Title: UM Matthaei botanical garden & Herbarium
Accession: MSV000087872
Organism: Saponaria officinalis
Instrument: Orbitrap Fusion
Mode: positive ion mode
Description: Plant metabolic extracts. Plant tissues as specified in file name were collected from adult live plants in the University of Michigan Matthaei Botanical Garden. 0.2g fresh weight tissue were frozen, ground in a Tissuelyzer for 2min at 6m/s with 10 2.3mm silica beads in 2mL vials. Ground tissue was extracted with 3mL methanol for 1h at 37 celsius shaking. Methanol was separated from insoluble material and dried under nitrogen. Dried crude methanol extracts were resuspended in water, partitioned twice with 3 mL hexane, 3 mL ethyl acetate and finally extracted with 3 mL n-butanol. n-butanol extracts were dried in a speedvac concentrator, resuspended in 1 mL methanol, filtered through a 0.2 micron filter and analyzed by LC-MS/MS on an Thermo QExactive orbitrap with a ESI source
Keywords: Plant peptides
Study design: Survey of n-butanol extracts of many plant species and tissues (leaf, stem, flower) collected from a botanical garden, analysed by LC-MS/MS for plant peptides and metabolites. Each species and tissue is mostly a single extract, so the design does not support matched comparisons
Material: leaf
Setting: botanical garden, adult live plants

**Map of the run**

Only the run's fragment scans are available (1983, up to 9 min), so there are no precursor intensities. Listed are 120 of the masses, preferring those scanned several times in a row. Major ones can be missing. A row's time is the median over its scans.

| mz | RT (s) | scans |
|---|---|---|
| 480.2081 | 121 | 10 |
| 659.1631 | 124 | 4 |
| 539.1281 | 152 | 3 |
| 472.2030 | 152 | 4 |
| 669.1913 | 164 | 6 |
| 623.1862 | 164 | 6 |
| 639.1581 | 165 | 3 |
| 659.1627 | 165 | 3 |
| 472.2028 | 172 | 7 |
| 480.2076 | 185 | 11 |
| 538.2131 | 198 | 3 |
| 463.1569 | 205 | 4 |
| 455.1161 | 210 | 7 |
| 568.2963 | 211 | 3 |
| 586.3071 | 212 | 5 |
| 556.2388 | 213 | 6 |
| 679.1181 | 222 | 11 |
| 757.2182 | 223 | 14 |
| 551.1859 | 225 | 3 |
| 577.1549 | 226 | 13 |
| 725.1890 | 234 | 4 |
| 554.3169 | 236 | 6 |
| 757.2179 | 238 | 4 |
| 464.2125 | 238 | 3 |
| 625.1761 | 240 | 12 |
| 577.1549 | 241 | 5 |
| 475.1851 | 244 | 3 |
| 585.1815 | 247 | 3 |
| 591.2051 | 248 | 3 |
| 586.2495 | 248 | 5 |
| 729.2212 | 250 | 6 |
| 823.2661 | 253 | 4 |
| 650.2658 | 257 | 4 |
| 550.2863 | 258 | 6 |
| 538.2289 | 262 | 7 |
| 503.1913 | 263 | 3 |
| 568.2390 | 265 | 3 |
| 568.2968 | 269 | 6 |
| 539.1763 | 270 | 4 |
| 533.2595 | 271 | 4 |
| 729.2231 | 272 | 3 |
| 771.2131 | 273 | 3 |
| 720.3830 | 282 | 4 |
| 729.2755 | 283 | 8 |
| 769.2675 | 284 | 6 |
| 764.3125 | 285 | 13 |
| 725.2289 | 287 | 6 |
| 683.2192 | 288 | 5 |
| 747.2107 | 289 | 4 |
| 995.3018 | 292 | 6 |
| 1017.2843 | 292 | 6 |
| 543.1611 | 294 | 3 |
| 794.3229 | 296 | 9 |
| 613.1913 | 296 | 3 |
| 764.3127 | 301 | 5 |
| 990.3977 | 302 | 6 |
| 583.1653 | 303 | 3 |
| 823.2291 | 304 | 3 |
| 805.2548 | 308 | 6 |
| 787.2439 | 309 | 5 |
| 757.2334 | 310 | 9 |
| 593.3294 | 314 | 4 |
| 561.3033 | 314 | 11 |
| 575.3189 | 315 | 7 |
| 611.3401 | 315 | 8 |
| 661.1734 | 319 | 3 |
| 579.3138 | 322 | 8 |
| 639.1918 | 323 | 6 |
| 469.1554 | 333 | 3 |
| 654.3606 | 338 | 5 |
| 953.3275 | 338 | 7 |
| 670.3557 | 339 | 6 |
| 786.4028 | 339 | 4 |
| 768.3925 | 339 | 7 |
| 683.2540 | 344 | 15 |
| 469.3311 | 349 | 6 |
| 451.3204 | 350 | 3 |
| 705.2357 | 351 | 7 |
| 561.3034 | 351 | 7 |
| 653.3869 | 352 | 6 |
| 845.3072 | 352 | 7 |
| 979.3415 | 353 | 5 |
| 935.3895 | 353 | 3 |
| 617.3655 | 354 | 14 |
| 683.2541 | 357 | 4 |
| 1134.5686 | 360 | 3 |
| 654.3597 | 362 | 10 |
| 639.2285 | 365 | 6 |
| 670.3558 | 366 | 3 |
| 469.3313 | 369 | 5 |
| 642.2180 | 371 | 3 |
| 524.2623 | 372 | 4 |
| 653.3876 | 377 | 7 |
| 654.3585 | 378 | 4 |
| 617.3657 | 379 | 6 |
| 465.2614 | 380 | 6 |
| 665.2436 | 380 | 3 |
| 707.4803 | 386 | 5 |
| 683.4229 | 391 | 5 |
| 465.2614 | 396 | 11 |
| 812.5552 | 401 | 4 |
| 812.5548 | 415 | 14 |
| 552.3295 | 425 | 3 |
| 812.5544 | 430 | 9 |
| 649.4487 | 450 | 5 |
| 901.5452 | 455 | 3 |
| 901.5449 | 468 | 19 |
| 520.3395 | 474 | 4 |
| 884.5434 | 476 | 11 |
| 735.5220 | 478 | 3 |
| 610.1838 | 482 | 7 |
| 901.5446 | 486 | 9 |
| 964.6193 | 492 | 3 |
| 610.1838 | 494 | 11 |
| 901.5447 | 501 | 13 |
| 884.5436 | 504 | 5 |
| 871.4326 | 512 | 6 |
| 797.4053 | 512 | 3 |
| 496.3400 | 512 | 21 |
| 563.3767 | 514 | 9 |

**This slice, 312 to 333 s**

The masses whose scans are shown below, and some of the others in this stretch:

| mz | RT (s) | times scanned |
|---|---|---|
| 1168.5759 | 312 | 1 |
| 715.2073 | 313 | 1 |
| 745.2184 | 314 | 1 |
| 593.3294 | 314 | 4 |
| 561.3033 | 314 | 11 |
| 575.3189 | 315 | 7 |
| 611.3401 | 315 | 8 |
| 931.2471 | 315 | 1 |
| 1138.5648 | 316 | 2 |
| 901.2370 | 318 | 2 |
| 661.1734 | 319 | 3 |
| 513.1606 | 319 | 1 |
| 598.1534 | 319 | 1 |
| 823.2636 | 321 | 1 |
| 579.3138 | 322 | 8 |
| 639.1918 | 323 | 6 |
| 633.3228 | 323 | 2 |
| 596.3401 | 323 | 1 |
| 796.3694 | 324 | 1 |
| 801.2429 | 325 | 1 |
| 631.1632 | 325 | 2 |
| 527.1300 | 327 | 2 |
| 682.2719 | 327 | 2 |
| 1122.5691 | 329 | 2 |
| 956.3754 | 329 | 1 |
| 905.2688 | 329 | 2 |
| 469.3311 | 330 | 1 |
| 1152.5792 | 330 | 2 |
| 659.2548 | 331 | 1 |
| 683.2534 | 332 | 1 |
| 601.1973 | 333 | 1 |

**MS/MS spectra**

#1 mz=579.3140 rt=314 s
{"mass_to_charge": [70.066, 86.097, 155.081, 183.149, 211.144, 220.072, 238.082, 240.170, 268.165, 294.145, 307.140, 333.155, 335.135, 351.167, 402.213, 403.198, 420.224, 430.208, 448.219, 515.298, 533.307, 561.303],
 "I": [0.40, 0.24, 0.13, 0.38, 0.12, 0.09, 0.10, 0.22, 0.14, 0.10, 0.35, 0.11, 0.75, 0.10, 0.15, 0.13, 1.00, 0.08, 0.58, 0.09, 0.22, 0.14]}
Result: Mass differences fit H2O to 561.303, CH2O2 to 533.307. Peaks explained: 448.219 C21H30N5O6+, 420.224 C20H30N5O5+, 335.135 C15H19N4O5+. Likely formula C27H42N6O8 ([M+H]+, ion C27H43N6O8+).

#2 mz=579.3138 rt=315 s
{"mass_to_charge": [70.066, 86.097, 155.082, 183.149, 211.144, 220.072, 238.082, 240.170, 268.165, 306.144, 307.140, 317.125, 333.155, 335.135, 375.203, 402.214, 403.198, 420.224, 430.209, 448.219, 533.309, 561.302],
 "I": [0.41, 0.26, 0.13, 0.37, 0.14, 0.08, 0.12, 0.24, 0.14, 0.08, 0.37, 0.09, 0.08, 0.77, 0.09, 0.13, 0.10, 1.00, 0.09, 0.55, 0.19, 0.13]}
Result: Mass differences fit H2O to 561.302, CH2O2 to 533.309. Peaks explained: 448.219 C21H30N5O6+, 420.224 C20H30N5O5+, 335.135 C15H19N4O5+, 70.066 C4H8N+. Likely formula C27H42N6O8 ([M+H]+, ion C27H43N6O8+).

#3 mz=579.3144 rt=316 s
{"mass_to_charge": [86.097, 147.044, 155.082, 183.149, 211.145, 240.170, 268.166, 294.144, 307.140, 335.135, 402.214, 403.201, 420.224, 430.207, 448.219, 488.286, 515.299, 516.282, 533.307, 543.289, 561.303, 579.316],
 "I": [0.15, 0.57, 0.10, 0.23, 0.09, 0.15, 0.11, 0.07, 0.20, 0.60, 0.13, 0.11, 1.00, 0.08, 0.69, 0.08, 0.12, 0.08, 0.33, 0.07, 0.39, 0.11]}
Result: Mass differences fit H2O to 561.303, CH2O2 + H2O to 515.299. Assigned ions: 448.219 C21H30N5O6+, 420.224 C20H30N5O5+, 335.135 C15H19N4O5+. Likely formula C27H42N6O8 ([M+H]+, ion C27H43N6O8+).

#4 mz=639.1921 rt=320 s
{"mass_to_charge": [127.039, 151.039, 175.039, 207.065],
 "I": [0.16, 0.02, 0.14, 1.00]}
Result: Fragment formulas: 207.065 C11H11O4+, 175.039 C10H7O3+. Composition C29H35O16+; not identified further.

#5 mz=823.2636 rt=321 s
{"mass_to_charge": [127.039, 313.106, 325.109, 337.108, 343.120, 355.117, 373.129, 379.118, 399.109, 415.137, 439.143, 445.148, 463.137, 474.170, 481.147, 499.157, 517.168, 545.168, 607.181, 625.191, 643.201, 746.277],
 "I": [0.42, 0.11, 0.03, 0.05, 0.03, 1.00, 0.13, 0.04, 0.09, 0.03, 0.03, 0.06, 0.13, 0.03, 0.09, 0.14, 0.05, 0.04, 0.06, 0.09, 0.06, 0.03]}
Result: Mass differences fit C12H20O10 to 499.157.

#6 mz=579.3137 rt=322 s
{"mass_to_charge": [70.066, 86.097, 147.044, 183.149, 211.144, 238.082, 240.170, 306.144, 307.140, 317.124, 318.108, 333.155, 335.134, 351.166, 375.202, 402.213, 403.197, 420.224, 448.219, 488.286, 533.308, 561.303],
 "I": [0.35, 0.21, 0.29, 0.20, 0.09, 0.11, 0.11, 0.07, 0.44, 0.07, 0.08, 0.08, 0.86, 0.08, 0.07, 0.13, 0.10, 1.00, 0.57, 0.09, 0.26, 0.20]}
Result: Mass differences fit H2O to 561.303, CH2O2 to 533.308. Fragments: 448.219 C21H30N5O6+, 420.224 C20H30N5O5+, 335.134 C15H19N4O5+. Likely formula C27H42N6O8 ([M+H]+, ion C27H43N6O8+).

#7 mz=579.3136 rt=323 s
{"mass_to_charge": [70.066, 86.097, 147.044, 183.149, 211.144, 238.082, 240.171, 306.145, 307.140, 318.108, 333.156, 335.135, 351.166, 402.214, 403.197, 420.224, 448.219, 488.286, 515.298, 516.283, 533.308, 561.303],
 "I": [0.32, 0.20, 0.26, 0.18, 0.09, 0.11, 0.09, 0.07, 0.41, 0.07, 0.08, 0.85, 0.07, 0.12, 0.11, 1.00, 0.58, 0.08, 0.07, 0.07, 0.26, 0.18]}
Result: Mass differences fit H2O to 561.303, CH2O2 to 533.308. Likely formula C27H42N6O8 ([M+H]+, ion C27H43N6O8+).

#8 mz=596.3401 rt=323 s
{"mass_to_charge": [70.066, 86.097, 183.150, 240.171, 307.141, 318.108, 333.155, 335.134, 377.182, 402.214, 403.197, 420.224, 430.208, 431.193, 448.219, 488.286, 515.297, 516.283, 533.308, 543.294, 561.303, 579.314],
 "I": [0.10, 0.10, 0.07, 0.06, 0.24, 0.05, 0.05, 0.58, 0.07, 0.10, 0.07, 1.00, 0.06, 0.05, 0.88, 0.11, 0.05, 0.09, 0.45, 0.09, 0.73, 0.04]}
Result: Elutes with scan 1, and together they fit one molecule, C27H42N6O8, as [M+H]+ there and [M+NH4]+ here. So this ion is probably C27H46N7O8+.

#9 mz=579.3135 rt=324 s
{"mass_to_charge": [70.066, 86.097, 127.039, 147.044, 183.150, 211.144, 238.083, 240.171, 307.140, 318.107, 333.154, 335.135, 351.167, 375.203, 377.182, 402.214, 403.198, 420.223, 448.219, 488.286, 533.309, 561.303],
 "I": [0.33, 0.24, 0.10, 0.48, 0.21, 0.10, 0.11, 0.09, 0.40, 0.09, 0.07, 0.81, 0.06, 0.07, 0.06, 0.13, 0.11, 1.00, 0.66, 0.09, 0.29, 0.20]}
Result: Mass differences fit H2O to 561.303, CH2O2 to 533.309. Likely formula C27H42N6O8 ([M+H]+, ion C27H43N6O8+).

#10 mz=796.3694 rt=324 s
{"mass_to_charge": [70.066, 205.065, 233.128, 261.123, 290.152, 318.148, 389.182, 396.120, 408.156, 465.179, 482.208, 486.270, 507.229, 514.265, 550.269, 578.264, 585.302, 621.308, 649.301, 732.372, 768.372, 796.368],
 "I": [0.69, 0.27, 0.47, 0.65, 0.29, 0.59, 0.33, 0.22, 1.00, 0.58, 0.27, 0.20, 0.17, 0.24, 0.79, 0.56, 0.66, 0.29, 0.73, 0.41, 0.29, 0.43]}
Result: Unknown.

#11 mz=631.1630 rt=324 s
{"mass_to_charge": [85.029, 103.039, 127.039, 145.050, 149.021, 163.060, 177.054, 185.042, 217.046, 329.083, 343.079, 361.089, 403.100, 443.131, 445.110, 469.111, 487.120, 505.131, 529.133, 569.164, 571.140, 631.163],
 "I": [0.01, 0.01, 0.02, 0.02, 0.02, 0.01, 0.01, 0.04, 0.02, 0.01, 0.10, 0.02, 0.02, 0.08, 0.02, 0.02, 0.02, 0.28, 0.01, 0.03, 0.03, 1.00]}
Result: Assigned product ions: 505.131 C22H26NaO12+, 343.079 C16H16NaO7+. Likely formula C28H32O15 ([M+Na]+, ion C28H32NaO15+).

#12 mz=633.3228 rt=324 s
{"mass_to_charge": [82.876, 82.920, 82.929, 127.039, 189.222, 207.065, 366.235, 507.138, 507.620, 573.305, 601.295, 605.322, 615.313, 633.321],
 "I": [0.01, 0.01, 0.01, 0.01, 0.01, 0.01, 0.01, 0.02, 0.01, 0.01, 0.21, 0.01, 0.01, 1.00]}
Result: Ranked ion formulas (unconfirmed): C29H49N2O13+, score 0.35.

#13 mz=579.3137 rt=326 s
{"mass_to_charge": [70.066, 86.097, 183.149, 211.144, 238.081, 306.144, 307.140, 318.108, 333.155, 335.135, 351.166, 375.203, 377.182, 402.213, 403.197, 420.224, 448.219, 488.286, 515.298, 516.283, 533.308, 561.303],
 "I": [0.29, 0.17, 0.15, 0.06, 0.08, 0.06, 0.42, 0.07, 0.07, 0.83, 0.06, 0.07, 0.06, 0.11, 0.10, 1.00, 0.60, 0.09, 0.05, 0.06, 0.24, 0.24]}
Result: Mass differences fit H2O to 561.303, CH2O2 to 533.308. Peaks explained: 448.219 C21H30N5O6+, 420.224 C20H30N5O5+, 335.135 C15H19N4O5+, 70.066 C4H8N+. Likely formula C27H42N6O8 ([M+H]+, ion C27H43N6O8+).

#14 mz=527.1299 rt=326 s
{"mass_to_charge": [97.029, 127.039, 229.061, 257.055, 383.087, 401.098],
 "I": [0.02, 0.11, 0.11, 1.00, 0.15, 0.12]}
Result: Ranked ion formulas (unconfirmed): C25H23N2O11+, score 0.55. Under C25H23N2O11+: assigned ions: 401.098 C19H17N2O8+, 383.087 C19H15N2O7+, 257.055 C13H9N2O4+, 229.061 C12H9N2O3+.

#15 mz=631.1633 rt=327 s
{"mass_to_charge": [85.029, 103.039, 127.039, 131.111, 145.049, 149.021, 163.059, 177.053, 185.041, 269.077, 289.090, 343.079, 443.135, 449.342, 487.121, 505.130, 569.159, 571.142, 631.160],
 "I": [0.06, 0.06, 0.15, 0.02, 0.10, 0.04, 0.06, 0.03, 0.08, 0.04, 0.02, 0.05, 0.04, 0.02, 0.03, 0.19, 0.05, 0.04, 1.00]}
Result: Mass differences fit C2H4O2 to 571.142. Assigned ions: 185.041 C6H10NaO5+, 145.049 C6H9O4+. Likely formula C28H32O15 ([M+Na]+, ion C28H32NaO15+).

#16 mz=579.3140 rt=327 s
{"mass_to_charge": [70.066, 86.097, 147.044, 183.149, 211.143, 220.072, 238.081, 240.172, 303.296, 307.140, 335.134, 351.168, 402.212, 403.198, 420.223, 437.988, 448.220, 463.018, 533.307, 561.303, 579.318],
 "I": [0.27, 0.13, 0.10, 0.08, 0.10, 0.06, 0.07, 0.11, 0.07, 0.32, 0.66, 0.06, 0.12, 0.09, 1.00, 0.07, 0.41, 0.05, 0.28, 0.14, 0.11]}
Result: Mass differences fit H2O to 561.303. Assigned product ions: 448.220 C21H30N5O6+, 335.134 C15H19N4O5+. Likely formula C27H42N6O8 ([M+H]+, ion C27H43N6O8+).

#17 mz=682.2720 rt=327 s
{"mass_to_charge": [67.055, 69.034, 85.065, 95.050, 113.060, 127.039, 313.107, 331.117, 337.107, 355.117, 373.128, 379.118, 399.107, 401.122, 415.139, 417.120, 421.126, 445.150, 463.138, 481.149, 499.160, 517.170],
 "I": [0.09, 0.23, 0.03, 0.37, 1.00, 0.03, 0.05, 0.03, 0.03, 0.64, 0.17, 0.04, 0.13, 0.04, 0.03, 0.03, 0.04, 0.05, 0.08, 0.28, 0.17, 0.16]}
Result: By mass alone: 113.060 C6H9O2+, 95.050 C6H7O+.

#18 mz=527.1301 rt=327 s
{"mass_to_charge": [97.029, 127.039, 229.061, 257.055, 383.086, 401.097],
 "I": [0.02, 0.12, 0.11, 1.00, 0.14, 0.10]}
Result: Ranked ion formulas (unconfirmed): C25H23N2O11+, score 0.45.

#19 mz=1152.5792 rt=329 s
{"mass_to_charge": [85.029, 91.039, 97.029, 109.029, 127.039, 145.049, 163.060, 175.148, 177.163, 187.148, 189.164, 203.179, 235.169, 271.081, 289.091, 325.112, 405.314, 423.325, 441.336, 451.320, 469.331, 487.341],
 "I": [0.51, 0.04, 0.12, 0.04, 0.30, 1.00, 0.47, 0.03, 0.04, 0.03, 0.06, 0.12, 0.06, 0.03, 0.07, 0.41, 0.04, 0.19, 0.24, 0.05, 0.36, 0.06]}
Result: Assigned ions: 163.060 C6H11O5+, 145.049 C6H9O4+, 85.029 C4H5O2+. Likely formula C54H86O25 ([M+NH4]+, ion C54H90NO25+).
Possible structures for C54H86O25 [M+NH4]+ (probability):
  CC1(C)CCC2(C(=O)OC3OC(COC4OC(CO)C(O)C(O)C4O)C(O)C(O)C3OC3OC(CO)C(O)C(O)C3O)CCC3(C)C(=CCC4C5(C)CCC(O)C(C)(C(=O)OC6OC(CO)C(O)C(O)C6O)C5CCC43C)C2C1 (0.11)
  Glanduloside A, CC1(C)CCC2(C(=O)OC3OC(COC4OC(CO)C(O)C(O)C4O)C(O)C(OC4OC(CO)C(O)C(O)C4O)C3O)CCC3(C)C(=CCC4C5(C)CCC(O)C(C)(C(=O)OC6OC(CO)C(O)C(O)C6O)C5CCC43C)C2C1 (0.10)
  CC1(C)CCC2(C(=O)OC3OC(COC4OC(CO)C(O)C(O)C4OC4OC(CO)C(O)C(O)C4O)C(O)C(O)C3O)CCC3(C)C(=CCC4C5(C)CCC(OC6OC(CO)C(O)C(O)C6O)C(C)(C(=O)O)C5CCC43C)C2C1 (0.09)
  vaccaroid A, CC1(C)CCC2(C(=O)OC3OC(COC4OC(CO)C(O)C(O)C4OC4OC(CO)C(O)C(O)C4O)C(O)C(OC4OC(CO)C(O)C(O)C4O)C3O)CCC3(C)C(=CCC4C5(C)CCC(O)C(C)(C(=O)O)C5CCC43C)C2C1 (0.03)
  other (0.67)

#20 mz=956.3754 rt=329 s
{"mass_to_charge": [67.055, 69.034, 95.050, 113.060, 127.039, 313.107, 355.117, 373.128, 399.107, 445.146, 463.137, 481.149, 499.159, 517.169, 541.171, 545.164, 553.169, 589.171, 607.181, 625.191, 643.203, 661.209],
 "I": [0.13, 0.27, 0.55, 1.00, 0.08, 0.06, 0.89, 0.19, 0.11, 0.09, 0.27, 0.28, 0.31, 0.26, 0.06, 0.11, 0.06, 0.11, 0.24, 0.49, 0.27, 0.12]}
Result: By mass alone: 113.060 C6H9O2+, 95.050 C6H7O+.

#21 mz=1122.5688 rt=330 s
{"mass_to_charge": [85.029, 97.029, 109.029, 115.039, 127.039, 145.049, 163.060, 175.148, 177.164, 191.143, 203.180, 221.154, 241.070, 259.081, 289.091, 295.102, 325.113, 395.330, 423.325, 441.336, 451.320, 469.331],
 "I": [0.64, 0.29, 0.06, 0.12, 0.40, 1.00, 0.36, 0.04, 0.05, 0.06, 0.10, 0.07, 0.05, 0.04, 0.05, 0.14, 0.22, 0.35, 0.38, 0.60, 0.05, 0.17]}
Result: Fragment formulas: 441.336 C29H45O3+, 423.325 C29H43O2+, 395.330 C28H43O+, 163.060 C6H11O5+, 145.049 C6H9O4+, 85.029 C4H5O2+. Tentatively CC1(C)CCC2(C(=O)OC3OC(COC4OC(CO)C(O)C(O)C4OC4OC(CO)C(O)C(O)C4O)C(O)C(O)C3O)CCC3(C)C(=CCC4C5(C)CCC(OC6OC(CO)C(O)C6O)C(C)(C(=O)O)C5CCC43C)C2C1 or a related isomer (C53H84O24, [M+NH4]+). Likely class: Prenol lipids.

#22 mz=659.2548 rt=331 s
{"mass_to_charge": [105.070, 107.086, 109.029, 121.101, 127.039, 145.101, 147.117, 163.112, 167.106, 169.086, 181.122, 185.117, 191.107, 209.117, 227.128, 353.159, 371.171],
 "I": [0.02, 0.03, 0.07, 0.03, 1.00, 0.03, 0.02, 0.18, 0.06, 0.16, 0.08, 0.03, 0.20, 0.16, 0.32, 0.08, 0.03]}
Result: Assigned ions: 227.128 C12H19O4+, 191.107 C12H15O2+. Composition C30H43O16+; not identified further.

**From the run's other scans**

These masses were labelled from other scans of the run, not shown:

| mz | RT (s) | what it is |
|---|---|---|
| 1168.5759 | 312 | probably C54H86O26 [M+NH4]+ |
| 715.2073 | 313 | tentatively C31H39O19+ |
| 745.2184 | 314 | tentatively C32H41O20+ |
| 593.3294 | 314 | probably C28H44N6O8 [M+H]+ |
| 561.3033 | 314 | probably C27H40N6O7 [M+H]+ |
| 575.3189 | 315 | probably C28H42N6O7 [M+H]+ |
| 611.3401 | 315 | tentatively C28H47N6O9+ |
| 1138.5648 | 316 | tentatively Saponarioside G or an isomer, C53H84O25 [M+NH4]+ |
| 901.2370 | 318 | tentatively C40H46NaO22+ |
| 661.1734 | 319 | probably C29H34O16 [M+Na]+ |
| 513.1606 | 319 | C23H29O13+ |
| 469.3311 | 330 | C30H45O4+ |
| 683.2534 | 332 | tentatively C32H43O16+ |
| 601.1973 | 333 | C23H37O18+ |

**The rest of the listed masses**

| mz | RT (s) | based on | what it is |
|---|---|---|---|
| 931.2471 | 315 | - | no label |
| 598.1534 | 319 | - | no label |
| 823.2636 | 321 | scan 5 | no label |
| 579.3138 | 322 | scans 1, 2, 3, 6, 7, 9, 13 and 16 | probably C27H42N6O8 [M+H]+ |
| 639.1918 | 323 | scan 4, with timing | probably [M+H]+ of the molecule that gives 661.1734 (C29H34O16) |
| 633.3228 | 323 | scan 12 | no label |
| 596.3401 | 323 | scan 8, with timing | probably [M+NH4]+ of the molecule that gives 579.3138 (C27H42N6O8) |
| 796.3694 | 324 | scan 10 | no label |
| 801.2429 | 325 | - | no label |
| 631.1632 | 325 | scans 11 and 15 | probably C28H32O15 [M+Na]+ |
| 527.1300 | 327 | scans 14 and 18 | no label |
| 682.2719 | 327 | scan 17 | no label |
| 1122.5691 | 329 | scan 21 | tentatively CC1(C)CCC2(C(=O)OC3OC(COC4OC(CO)C(O)C(O)C4OC4OC(CO)C(O)C(O)C4O)C(O)C(O)C3O)CCC3(C)C(=CCC4C5(C)CCC(OC6OC(CO)C(O)C6O)C(C)(C(=O)O)C5CCC43C)C2C1 or an isomer, C53H84O24 [M+NH4]+ |
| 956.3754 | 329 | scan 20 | no label |
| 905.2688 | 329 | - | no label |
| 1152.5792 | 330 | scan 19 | probably C54H86O25 [M+NH4]+ |
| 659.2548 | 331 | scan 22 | C30H43O16+ |

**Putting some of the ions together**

- At 319 s, 2 masses probably come from one molecule, C29H34O16: 661.1734 [M+Na]+ and 639.1918 [M+H]+.
- At 322 s, 2 masses probably come from one molecule, C27H42N6O8: 579.3138 [M+H]+ and 596.3401 [M+NH4]+.